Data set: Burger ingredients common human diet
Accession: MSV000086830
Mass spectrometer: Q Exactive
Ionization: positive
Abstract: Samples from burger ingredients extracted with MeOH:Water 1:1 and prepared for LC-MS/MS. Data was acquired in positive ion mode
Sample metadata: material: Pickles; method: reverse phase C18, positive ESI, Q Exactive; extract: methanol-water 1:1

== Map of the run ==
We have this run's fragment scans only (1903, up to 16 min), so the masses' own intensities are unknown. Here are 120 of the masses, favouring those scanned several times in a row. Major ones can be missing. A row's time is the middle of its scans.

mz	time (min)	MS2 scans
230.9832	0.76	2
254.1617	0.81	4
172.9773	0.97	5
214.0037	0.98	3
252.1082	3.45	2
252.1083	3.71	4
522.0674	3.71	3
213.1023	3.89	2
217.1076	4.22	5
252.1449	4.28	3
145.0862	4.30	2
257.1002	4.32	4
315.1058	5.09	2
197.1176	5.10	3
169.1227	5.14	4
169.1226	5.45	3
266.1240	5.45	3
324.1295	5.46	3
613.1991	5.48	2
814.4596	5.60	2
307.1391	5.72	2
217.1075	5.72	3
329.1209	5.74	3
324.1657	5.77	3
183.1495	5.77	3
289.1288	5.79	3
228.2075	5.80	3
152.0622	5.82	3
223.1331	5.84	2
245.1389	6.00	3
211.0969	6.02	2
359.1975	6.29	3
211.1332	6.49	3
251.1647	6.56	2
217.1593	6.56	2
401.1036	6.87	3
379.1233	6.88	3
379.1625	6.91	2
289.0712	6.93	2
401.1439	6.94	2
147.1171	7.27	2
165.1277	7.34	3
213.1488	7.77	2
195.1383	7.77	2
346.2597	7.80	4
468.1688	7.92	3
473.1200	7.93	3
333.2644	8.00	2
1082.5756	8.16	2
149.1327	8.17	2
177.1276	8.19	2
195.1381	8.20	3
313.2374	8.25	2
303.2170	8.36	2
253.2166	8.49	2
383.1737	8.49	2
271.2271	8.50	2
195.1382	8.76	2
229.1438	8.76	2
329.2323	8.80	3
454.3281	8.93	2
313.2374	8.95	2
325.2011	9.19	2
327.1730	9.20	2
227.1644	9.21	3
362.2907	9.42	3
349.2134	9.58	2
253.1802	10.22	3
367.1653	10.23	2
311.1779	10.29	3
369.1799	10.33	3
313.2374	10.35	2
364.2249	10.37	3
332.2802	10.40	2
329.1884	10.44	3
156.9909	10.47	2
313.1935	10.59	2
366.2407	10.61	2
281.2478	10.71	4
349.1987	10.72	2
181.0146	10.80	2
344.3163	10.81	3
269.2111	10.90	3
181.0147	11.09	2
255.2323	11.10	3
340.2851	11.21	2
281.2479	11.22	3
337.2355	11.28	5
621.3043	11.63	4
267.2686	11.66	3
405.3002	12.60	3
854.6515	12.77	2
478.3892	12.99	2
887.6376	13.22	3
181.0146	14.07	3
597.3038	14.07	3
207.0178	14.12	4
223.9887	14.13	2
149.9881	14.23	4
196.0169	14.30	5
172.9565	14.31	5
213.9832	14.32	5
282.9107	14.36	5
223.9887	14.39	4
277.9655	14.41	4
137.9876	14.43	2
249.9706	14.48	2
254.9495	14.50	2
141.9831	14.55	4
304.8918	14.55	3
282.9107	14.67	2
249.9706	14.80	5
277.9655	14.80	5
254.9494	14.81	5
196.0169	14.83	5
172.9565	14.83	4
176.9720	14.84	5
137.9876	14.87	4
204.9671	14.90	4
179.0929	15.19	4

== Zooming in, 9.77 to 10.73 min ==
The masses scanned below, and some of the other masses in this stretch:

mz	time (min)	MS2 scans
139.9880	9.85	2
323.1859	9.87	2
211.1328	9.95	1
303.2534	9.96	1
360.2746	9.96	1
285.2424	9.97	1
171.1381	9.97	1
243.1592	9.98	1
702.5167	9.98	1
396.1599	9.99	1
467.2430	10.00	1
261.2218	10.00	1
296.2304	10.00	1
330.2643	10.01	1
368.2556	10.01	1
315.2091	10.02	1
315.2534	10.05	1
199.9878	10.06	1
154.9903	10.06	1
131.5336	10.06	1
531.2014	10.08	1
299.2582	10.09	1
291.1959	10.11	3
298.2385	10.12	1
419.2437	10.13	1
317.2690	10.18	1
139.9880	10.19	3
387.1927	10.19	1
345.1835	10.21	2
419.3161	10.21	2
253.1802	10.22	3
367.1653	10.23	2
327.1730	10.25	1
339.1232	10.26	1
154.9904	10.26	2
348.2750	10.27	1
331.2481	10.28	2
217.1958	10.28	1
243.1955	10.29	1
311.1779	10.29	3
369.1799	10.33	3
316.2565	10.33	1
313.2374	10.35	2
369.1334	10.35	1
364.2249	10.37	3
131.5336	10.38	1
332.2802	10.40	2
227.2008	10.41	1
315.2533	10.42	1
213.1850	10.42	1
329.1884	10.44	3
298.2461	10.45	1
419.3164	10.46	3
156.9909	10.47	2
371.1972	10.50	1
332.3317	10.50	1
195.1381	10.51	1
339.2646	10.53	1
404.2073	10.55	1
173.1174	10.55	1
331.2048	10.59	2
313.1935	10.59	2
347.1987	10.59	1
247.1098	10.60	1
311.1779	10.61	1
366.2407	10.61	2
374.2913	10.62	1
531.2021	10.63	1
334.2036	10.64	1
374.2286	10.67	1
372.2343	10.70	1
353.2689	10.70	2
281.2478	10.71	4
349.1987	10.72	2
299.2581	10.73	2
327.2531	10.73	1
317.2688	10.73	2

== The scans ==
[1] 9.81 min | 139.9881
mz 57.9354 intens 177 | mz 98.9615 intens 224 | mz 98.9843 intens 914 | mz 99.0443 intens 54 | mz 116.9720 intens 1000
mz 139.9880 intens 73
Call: Reads as inorganic or metal-containing ion.

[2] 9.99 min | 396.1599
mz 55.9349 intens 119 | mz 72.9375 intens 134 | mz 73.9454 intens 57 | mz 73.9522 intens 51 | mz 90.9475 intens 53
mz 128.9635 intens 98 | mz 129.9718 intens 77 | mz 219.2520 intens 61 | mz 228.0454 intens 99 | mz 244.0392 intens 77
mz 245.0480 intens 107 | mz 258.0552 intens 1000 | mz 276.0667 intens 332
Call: Ranked ion formulas (unconfirmed): C26H22NO3+, score 0.61. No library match.

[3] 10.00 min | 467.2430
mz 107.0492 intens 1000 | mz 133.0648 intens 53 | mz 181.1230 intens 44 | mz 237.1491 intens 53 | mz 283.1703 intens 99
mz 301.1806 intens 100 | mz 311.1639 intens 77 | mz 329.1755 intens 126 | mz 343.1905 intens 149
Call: Ranked ion formulas (unconfirmed): C28H35O6+, score 0.86; C20H39N2O8S+, score 0.09. If C28H35O6+: fragment formulas: 343.1905 C21H27O4+, 329.1755 C20H25O4+, 311.1639 C20H23O3+, 301.1806 C19H25O3+, 283.1703 C19H23O2+, 237.1491 C14H21O3+, 181.1230 C11H17O2+, 133.0648 C9H9O+, 107.0492 C7H7O+. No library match.

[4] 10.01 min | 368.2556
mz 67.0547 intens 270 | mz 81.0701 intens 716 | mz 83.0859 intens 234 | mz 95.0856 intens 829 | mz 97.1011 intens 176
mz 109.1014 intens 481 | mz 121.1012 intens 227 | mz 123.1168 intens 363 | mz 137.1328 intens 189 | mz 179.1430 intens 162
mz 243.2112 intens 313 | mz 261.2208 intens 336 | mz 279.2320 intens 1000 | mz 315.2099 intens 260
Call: Ranked ion formulas (unconfirmed): C19H34N3O4+, score 0.66. If right, neutral C19H33N3O4, [M+H]+. If C19H34N3O4+: fragment formulas: 279.2320 C18H31O2+, 261.2208 C18H29O+, 243.2112 C18H27+, 179.1430 C12H19O+, 137.1328 C10H17+, 123.1168 C9H15+, 109.1014 C8H13+, 97.1011 C7H13+, 95.0856 C7H11+, 83.0859 C6H11+, 81.0701 C6H9+, 67.0547 C5H7+. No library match.

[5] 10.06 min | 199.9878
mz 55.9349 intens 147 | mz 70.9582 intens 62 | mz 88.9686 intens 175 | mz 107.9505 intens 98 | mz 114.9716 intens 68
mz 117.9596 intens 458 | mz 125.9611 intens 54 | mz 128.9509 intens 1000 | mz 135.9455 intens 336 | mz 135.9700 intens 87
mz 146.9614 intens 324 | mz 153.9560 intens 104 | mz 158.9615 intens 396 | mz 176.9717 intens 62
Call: Reads as inorganic or metal-containing ion.

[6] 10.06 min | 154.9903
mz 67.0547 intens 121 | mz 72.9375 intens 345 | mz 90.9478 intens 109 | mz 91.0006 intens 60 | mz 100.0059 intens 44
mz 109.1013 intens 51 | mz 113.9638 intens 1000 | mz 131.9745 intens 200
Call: Reads as iron adduct ion (FeC4H7N2O+).

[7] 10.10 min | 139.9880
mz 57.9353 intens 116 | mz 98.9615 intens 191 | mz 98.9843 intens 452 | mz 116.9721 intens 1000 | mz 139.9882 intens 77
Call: Reads as inorganic or metal-containing ion.

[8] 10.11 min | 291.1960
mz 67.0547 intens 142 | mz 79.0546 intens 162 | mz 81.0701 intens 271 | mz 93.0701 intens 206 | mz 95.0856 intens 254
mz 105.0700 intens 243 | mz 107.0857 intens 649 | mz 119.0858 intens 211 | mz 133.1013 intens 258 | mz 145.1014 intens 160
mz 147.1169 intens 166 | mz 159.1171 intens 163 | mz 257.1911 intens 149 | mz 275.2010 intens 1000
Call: The ion is C18H27O3+.
Assigned peaks:
- 159.1171: C12H15+
- 147.1169: C11H15+
- 145.1014: C11H13+
- 133.1013: C10H13+
- 119.0858: C9H11+
- 107.0857: C8H11+
- 105.0700: C8H9+
- 95.0856: C7H11+
- 93.0701: C7H9+
- 81.0701: C6H9+
- 79.0546: C6H7+
- 67.0547: C5H7+

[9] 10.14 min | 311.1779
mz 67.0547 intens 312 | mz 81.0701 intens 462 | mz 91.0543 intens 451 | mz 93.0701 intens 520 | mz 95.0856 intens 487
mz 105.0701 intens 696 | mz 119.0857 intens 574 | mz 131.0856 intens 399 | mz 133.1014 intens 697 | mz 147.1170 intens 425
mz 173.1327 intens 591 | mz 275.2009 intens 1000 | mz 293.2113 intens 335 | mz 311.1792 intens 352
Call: Tentative composition C18H28ClO2+.
Assigned peaks:
- 311.1792: C18H28ClO2+ precursor
- 275.2009: C18H27O2+ loss of HCl
- 173.1327: C13H17+
- 147.1170: C11H15+
- 133.1014: C10H13+
- 131.0856: C10H11+
- 119.0857: C9H11+
- 105.0701: C8H9+
- 95.0856: C7H11+
- 93.0701: C7H9+
- 91.0543: C7H7+
- 81.0701: C6H9+
- 67.0547: C5H7+

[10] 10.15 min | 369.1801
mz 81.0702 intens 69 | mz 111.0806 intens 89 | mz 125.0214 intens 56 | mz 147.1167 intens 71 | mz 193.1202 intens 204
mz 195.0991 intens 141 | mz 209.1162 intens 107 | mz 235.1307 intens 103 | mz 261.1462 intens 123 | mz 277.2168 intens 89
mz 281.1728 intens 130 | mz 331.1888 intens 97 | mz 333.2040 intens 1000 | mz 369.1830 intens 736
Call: Neutral losses: HCl to 333.2040. Small ions: 147.1167 C11H15+, 111.0806 C7H11O+, 81.0702 C6H9+. Formula: undetermined. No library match.

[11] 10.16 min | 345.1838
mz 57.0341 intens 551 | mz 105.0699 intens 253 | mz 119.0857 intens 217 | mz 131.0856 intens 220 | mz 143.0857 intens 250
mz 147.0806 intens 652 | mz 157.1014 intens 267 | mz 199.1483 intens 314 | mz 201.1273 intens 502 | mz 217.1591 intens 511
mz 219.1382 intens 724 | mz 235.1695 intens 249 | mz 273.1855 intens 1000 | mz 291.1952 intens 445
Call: Small ions: 157.1014 C12H13+, 143.0857 C11H11+, 131.0856 C10H11+, 119.0857 C9H11+, 105.0699 C8H9+, 57.0341 C3H5O+. Formula: undetermined. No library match.

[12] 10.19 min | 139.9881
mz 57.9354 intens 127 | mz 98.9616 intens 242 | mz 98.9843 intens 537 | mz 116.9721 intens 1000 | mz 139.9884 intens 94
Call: Reads as inorganic or metal-containing ion.

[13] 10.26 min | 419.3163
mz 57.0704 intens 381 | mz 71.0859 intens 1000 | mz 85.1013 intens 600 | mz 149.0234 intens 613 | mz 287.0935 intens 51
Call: Ranked ion formulas (unconfirmed): C26H43O4+, score 0.89. If right, neutral C26H42O4, [M+H]+. If C26H43O4+: assigned ions: 149.0234 C8H5O3+, 85.1013 C6H13+, 71.0859 C5H11+, 57.0704 C4H9+. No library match.

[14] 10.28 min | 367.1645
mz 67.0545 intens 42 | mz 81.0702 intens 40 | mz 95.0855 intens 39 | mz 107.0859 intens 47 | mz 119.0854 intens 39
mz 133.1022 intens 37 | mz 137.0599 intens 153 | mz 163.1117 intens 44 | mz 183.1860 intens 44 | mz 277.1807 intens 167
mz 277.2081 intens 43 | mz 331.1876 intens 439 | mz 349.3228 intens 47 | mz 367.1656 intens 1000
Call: Likely formula C18H29ClO4 ([M+Na]+, ion C18H29ClNaO4+). This scan alone may not settle the call.
Assigned peaks:
- 367.1656: C18H29ClNaO4+ precursor
- 331.1876: C18H28NaO4+ loss of HCl
- 277.1807: C17H25O3+
- 163.1117: C11H15O+
- 137.0599: C8H9O2+
- 133.1022: C10H13+
- 119.0854: C9H11+
- 107.0859: C8H11+
- 95.0855: C7H11+
- 81.0702: C6H9+
- 67.0545: C5H7+

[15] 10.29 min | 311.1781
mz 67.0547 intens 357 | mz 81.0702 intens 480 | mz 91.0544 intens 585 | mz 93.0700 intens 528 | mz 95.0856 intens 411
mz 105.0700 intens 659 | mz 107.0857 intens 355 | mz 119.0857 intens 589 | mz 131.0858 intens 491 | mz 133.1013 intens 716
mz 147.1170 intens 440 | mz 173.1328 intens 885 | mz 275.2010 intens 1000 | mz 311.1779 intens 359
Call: Tentative composition C18H28ClO2+.
Assigned peaks:
- 311.1779: C18H28ClO2+ precursor
- 275.2010: C18H27O2+ loss of HCl
- 173.1328: C13H17+
- 147.1170: C11H15+
- 133.1013: C10H13+
- 131.0858: C10H11+
- 119.0857: C9H11+
- 107.0857: C8H11+
- 105.0700: C8H9+
- 95.0856: C7H11+
- 93.0700: C7H9+
- 91.0544: C7H7+
- 81.0702: C6H9+
- 67.0547: C5H7+

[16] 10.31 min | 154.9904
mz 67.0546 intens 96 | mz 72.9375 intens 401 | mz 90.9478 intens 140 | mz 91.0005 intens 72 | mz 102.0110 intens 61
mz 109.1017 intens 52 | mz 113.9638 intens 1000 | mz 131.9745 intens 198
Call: Reads as inorganic or metal-containing ion.

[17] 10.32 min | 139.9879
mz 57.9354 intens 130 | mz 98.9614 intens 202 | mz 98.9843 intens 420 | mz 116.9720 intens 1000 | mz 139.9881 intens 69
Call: Reads as inorganic or metal-containing ion.

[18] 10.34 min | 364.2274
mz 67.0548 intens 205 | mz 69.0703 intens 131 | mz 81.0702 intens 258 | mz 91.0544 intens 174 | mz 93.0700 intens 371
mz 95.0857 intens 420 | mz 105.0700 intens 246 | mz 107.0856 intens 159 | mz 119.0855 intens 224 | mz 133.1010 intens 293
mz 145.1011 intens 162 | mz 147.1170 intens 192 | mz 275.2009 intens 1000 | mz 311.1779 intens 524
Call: Tentative composition C18H35ClNO4+.
Assigned peaks:
- 311.1779: C18H28ClO2+ loss of 2 H2O + NH3
- 147.1170: C11H15+
- 145.1011: C11H13+
- 133.1010: C10H13+
- 119.0855: C9H11+
- 107.0856: C8H11+
- 105.0700: C8H9+
- 95.0857: C7H11+
- 93.0700: C7H9+
- 91.0544: C7H7+
- 81.0702: C6H9+
- 69.0703: C5H9+
- 67.0548: C5H7+

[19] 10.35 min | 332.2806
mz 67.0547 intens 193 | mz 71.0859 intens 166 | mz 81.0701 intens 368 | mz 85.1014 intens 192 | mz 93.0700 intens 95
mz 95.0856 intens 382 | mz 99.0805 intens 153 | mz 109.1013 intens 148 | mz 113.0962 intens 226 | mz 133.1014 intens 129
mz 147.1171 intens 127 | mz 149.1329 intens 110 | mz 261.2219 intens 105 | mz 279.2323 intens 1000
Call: Likely formula C18H34O4 ([M+NH4]+, ion C18H38NO4+).
Assigned peaks:
- 279.2323: C18H31O2+ loss of 2 H2O + NH3
- 261.2219: C18H29O+
- 149.1329: C11H17+
- 147.1171: C11H15+
- 133.1014: C10H13+
- 113.0962: C7H13O+
- 109.1013: C8H13+
- 99.0805: C6H11O+
- 95.0856: C7H11+
- 93.0700: C7H9+
- 85.1014: C6H13+
- 81.0701: C6H9+
- 71.0859: C5H11+
- 67.0547: C5H7+

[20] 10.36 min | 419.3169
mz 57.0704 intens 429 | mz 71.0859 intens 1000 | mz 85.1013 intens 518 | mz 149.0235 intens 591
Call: Ranked ion formulas (unconfirmed): C26H43O4+, score 0.73. If right, neutral C26H42O4, [M+H]+. If C26H43O4+: peaks explained: 149.0235 C8H5O3+, 85.1013 C6H13+, 71.0859 C5H11+, 57.0704 C4H9+. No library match.

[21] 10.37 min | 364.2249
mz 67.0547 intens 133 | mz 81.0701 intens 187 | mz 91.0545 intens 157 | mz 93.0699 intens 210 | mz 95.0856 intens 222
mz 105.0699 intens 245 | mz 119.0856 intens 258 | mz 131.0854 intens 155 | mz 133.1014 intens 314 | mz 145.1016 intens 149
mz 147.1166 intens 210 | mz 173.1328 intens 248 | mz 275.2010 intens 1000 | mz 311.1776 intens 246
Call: Tentative composition C18H35ClNO4+.
Assigned peaks:
- 311.1776: C18H28ClO2+ loss of 2 H2O + NH3
- 173.1328: C13H17+
- 147.1166: C11H15+
- 145.1016: C11H13+
- 133.1014: C10H13+
- 131.0854: C10H11+
- 119.0856: C9H11+
- 105.0699: C8H9+
- 95.0856: C7H11+
- 93.0699: C7H9+
- 91.0545: C7H7+
- 81.0701: C6H9+
- 67.0547: C5H7+

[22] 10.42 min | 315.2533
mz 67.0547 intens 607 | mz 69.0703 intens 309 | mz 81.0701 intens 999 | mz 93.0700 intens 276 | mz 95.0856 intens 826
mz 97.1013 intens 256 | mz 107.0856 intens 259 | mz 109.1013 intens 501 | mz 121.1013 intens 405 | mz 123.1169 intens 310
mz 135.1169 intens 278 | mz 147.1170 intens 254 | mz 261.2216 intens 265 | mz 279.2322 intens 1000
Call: Elutes with scan 19, and together they fit one molecule, C18H34O4, as [M+NH4]+ there and [M+H]+ here. A weak lead: FA 18:1;O2, C18H34O4, [M+H]+.
Assigned peaks:
- 279.2322: C18H31O2+ loss of 2 H2O
- 261.2216: C18H29O+ loss of 3 H2O
- 147.1170: C11H15+
- 135.1169: C10H15+
- 123.1169: C9H15+
- 109.1013: C8H13+
- 107.0856: C8H11+
- 97.1013: C7H13+
- 95.0856: C7H11+
- 93.0700: C7H9+
- 81.0701: C6H9+
- 69.0703: C5H9+
- 67.0547: C5H7+

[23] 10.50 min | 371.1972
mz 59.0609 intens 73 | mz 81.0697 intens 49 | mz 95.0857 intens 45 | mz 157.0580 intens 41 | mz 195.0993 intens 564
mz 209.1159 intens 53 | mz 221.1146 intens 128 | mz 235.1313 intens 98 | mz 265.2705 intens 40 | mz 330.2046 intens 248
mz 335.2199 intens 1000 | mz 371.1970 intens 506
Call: Tentative composition C18H33ClNaO4+. This scan alone may not settle the call.
Assigned peaks:
- 371.1970: C18H33ClNaO4+ precursor
- 335.2199: C18H32NaO4+ loss of HCl
- 235.1313: C12H20NaO3+
- 221.1146: C11H18NaO3+
- 209.1159: C10H18NaO3+
- 195.0993: C9H16NaO3+
- 95.0857: C7H11+
- 81.0697: C6H9+

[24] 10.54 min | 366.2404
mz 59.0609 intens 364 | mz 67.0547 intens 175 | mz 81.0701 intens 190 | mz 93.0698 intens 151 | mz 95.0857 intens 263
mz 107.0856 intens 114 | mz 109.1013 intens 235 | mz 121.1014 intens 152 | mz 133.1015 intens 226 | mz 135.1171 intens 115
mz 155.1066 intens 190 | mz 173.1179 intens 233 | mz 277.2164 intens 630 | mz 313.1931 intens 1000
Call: Tentative composition C18H37ClNO4+.
Assigned peaks:
- 313.1931: C18H30ClO2+ loss of 2 H2O + NH3
- 173.1179: C9H17O3+
- 155.1066: C9H15O2+
- 135.1171: C10H15+
- 133.1015: C10H13+
- 109.1013: C8H13+
- 107.0856: C8H11+
- 95.0857: C7H11+
- 93.0698: C7H9+
- 81.0701: C6H9+
- 67.0547: C5H7+

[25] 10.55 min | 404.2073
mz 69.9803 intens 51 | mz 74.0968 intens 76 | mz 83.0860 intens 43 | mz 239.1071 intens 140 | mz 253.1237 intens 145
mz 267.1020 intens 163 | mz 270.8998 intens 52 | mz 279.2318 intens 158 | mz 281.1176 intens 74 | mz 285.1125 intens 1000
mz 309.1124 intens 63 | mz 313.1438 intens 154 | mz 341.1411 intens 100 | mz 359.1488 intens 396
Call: Tentative composition C22H30NO6+.
Assigned peaks:
- 359.1488: C20H23O6+ loss of C2H7N
- 313.1438: C19H21O4+ loss of C3H9NO2
- 309.1124: C19H17O4+
- 285.1125: C17H17O4+
- 239.1071: C16H15O2+
- 83.0860: C6H11+
Ranked candidates for C22H26O6 [M+NH4]+:
- COC(=O)CCc1ccc(OC)c(-c2cc(CCC(=O)OC)ccc2OC)c1 (0.07)
- CCOC(=O)C1(C(C)=O)Cc2cc3c(cc2C1)CC(C(C)=O)(C(=O)OCC)C3 (0.05)
- none of these (0.88)

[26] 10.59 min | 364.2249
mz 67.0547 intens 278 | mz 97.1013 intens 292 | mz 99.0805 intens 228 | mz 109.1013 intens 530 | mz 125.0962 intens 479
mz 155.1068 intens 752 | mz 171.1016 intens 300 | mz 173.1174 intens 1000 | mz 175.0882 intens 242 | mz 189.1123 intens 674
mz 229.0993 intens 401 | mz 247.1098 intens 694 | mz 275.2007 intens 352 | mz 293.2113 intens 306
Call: Tentative composition C18H35ClNO4+.
Assigned peaks:
- 247.1098: C12H20ClO3+
- 189.1123: C9H17O4+
- 175.0882: C9H16ClO+
- 173.1174: C9H17O3+
- 171.1016: C9H15O3+
- 155.1068: C9H15O2+
- 125.0962: C8H13O+
- 109.1013: C8H13+
- 99.0805: C6H11O+
- 97.1013: C7H13+
- 67.0547: C5H7+

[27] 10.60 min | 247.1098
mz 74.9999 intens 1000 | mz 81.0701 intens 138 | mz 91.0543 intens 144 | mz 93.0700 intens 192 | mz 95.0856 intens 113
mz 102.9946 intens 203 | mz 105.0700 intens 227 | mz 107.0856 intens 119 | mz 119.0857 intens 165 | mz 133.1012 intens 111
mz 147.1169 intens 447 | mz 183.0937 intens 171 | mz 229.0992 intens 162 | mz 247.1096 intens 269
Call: Tentative composition C12H20ClO3+.
Assigned peaks:
- 247.1096: C12H20ClO3+ precursor
- 229.0992: C12H18ClO2+ loss of H2O
- 183.0937: C11H16Cl+ loss of CH2O2 + H2O
- 147.1169: C11H15+
- 133.1012: C10H13+
- 119.0857: C9H11+
- 107.0856: C8H11+
- 105.0700: C8H9+
- 102.9946: C4H4ClO+
- 95.0856: C7H11+
- 93.0700: C7H9+
- 91.0543: C7H7+
- 81.0701: C6H9+
- 74.9999: C3H4Cl+

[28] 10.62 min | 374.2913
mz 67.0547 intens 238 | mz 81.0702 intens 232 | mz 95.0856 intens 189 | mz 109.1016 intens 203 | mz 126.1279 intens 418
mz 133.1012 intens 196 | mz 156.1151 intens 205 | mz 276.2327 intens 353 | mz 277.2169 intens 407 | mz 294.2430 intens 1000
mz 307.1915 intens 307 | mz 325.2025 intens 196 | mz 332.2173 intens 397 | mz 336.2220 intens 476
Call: Small ions: 133.1012 C10H13+, 126.1279 C8H16N+, 109.1016 C8H13+, 95.0856 C7H11+, 81.0702 C6H9+, 67.0547 C5H7+. Formula: undetermined. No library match.

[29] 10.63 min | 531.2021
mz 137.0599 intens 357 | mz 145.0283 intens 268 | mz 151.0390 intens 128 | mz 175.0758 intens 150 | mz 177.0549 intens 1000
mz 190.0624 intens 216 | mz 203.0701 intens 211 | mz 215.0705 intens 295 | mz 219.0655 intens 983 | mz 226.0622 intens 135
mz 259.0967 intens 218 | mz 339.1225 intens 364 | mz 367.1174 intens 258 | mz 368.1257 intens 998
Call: Tentative composition C31H31O8+.
Assigned peaks:
- 368.1257: C21H20O6+•
- 367.1174: C21H19O6+
- 339.1225: C20H19O5+
- 259.0967: C15H15O4+
- 226.0622: C14H10O3+•
- 219.0655: C12H11O4+
- 215.0705: C13H11O3+
- 203.0701: C12H11O3+
- 190.0624: C11H10O3+•
- 177.0549: C10H9O3+
- 175.0758: C11H11O2+
- 151.0390: C8H7O3+
- 145.0283: C9H5O2+
- 137.0599: C8H9O2+

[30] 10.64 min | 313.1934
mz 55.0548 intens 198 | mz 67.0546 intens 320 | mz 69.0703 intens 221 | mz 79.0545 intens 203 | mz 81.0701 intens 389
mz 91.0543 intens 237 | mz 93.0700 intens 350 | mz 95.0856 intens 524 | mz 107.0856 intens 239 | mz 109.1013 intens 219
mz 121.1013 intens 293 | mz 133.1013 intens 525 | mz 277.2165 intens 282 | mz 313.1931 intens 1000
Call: Neutral losses: HCl to 277.2165. Small ions: 133.1013 C10H13+, 109.1013 C8H13+, 107.0856 C8H11+, 95.0856 C7H11+, 93.0700 C7H9+, 91.0543 C7H7+, 81.0701 C6H9+, 79.0545 C6H7+, 69.0703 C5H9+, 67.0546 C5H7+, 55.0548 C4H7+. Commonly read as 91.0543 (benzyl or tropylium), though other structures fit. Ranked ion formulas (unconfirmed): C17H30O3P+, score 0.18. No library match.

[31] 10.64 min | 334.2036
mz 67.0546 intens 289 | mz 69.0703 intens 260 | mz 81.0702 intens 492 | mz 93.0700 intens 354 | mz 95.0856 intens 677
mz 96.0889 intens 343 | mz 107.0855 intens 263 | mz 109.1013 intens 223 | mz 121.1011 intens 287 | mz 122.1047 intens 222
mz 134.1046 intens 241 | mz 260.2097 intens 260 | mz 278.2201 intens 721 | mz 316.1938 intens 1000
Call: Neutral losses: H2O to 316.1938. Small ions: 109.1013 C8H13+, 107.0855 C8H11+, 95.0856 C7H11+, 93.0700 C7H9+, 81.0702 C6H9+, 69.0703 C5H9+, 67.0546 C5H7+. Formula: undetermined. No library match.

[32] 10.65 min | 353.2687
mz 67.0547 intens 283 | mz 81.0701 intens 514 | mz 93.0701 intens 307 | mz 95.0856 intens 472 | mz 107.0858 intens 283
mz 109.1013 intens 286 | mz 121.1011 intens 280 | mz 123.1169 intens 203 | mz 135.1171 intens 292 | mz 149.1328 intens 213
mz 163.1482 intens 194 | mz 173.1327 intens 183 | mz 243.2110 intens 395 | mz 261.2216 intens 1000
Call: A weak lead: MG 18:3, C21H36O4, [M+H]+.
Assigned peaks:
- 261.2216: C18H29O+ loss of C3H8O3
- 243.2110: C18H27+
- 173.1327: C13H17+
- 163.1482: C12H19+
- 149.1328: C11H17+
- 135.1171: C10H15+
- 123.1169: C9H15+
- 109.1013: C8H13+
- 107.0858: C8H11+
- 95.0856: C7H11+
- 93.0701: C7H9+
- 81.0701: C6H9+
- 67.0547: C5H7+

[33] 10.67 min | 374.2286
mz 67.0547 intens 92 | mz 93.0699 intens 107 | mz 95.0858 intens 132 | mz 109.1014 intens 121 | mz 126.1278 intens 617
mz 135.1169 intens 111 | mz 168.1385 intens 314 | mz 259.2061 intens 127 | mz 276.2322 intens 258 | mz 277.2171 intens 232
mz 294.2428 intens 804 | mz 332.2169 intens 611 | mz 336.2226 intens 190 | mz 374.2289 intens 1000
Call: Neutral losses: C2H2O to 332.2169. Small ions: 168.1385 C10H18NO+, 135.1169 C10H15+, 126.1278 C8H16N+, 109.1014 C8H13+, 95.0858 C7H11+, 93.0699 C7H9+, 67.0547 C5H7+. Formula: undetermined. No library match.

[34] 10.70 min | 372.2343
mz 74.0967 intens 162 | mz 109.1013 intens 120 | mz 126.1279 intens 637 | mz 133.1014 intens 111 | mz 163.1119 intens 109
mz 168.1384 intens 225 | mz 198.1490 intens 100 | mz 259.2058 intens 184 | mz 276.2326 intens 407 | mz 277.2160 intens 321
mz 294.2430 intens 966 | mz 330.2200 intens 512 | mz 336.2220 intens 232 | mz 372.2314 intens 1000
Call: Small ions: 168.1384 C10H18NO+, 163.1119 C11H15O+, 133.1014 C10H13+, 126.1279 C8H16N+, 109.1013 C8H13+, 74.0967 C4H12N+. Formula: undetermined. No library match.

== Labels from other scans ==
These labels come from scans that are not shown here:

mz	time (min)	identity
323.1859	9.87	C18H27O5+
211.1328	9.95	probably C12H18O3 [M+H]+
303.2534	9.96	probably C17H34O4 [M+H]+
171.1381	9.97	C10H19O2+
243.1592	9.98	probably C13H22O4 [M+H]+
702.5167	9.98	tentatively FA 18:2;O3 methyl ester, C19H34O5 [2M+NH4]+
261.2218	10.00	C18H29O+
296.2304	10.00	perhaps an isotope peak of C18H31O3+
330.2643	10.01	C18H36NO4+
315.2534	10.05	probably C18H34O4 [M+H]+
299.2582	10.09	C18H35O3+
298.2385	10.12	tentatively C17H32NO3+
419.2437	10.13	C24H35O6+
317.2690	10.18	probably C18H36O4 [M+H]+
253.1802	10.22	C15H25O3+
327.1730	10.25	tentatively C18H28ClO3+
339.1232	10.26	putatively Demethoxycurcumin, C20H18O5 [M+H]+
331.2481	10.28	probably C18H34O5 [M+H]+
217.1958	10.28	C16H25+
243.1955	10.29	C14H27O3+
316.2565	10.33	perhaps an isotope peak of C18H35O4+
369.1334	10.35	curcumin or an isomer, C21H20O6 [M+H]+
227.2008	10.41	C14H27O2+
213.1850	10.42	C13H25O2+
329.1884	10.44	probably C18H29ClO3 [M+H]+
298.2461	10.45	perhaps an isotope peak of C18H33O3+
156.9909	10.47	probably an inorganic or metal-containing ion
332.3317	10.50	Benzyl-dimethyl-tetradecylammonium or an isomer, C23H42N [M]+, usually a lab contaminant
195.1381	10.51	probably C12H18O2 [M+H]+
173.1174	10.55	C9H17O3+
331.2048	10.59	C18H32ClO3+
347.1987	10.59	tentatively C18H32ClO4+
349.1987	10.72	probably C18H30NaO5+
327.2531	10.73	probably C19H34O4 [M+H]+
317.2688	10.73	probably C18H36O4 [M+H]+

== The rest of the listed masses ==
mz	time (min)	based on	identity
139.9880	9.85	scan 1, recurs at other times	probably an inorganic or metal-containing ion (perhaps background, or a peak's tail)
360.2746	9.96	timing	probably [M+NH4]+ of the molecule that gives 702.5167 (tentatively FA 18:2;O3 methyl ester)
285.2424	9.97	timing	probably [M+H-H2O]+ of the molecule that gives 303.2534 (C17H34O4)
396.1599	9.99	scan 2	no label
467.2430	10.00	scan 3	no label
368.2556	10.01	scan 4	no label
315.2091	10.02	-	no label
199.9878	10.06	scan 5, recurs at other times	probably an inorganic or metal-containing ion (perhaps background, or a peak's tail)
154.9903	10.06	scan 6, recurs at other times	probably an iron adduct ion (perhaps background, or a peak's tail)
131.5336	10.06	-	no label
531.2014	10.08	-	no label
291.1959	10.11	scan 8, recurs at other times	C18H27O3+ (perhaps background, or a peak's tail)
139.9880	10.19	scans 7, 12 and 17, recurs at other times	probably an inorganic or metal-containing ion (perhaps background, or a peak's tail)
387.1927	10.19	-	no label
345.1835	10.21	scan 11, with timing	probably [M+H]+ of the molecule that gives 367.1653 (C18H29ClO4)
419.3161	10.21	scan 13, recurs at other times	no label (perhaps background, or a peak's tail)
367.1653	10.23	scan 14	probably C18H29ClO4 [M+Na]+
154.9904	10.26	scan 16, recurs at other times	probably an inorganic or metal-containing ion (perhaps background, or a peak's tail)
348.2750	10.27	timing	probably [M+NH4]+ of the molecule that gives 331.2481 (C18H34O5)
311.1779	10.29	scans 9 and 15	tentatively C18H28ClO2+
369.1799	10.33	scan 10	no label
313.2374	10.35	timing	probably [M+H-H2O]+ of the molecule that gives 331.2481 (C18H34O5)
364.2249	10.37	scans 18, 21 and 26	tentatively C18H35ClNO4+
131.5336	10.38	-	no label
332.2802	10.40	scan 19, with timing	probably [M+NH4]+ of the molecule that gives 315.2533 (tentatively FA 18:1;O2)
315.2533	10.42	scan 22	tentatively FA 18:1;O2, C18H34O4 [M+H]+
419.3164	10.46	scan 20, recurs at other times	no label (perhaps background, or a peak's tail)
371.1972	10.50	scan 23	tentatively C18H33ClNaO4+
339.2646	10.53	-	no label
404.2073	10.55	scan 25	tentatively C22H30NO6+
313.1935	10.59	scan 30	no label
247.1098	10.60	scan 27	tentatively C12H20ClO3+
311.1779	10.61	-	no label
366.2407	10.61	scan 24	tentatively C18H37ClNO4+
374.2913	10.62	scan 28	no label
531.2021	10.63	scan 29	tentatively C31H31O8+
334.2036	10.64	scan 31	no label
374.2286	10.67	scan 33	no label
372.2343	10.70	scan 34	no label
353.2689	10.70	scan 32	tentatively MG 18:3, C21H36O4 [M+H]+
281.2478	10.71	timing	probably [M+H-2H2O]+ of the molecule that gives 317.2688 (C18H36O4)
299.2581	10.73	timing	probably [M+H-H2O]+ of the molecule that gives 317.2688 (C18H36O4)

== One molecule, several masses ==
- At 9.96 min, 2 masses probably come from one molecule, C17H34O4: 303.2534 [M+H]+ and 285.2424 [M+H-H2O]+.
- At 9.98 min, 2 masses probably come from one molecule, tentatively FA 18:2;O3 methyl ester (C19H34O5): 702.5167 [2M+NH4]+ and 360.2746 [M+NH4]+.
- At 10.23 min, 2 masses probably come from one molecule, C18H29ClO4: 367.1653 [M+Na]+ and 345.1835 [M+H]+.
- At 10.28 min, 3 masses probably come from one molecule, C18H34O5: 331.2481 [M+H]+, 348.2750 [M+NH4]+ and 313.2374 [M+H-H2O]+.
- At 10.42 min, 2 masses probably come from one molecule, tentatively FA 18:1;O2 (C18H34O4): 315.2533 [M+H]+ and 332.2802 [M+NH4]+.
- At 10.73 min, 3 masses probably come from one molecule, C18H36O4: 317.2688 [M+H]+, 299.2581 [M+H-H2O]+ and 281.2478 [M+H-2H2O]+.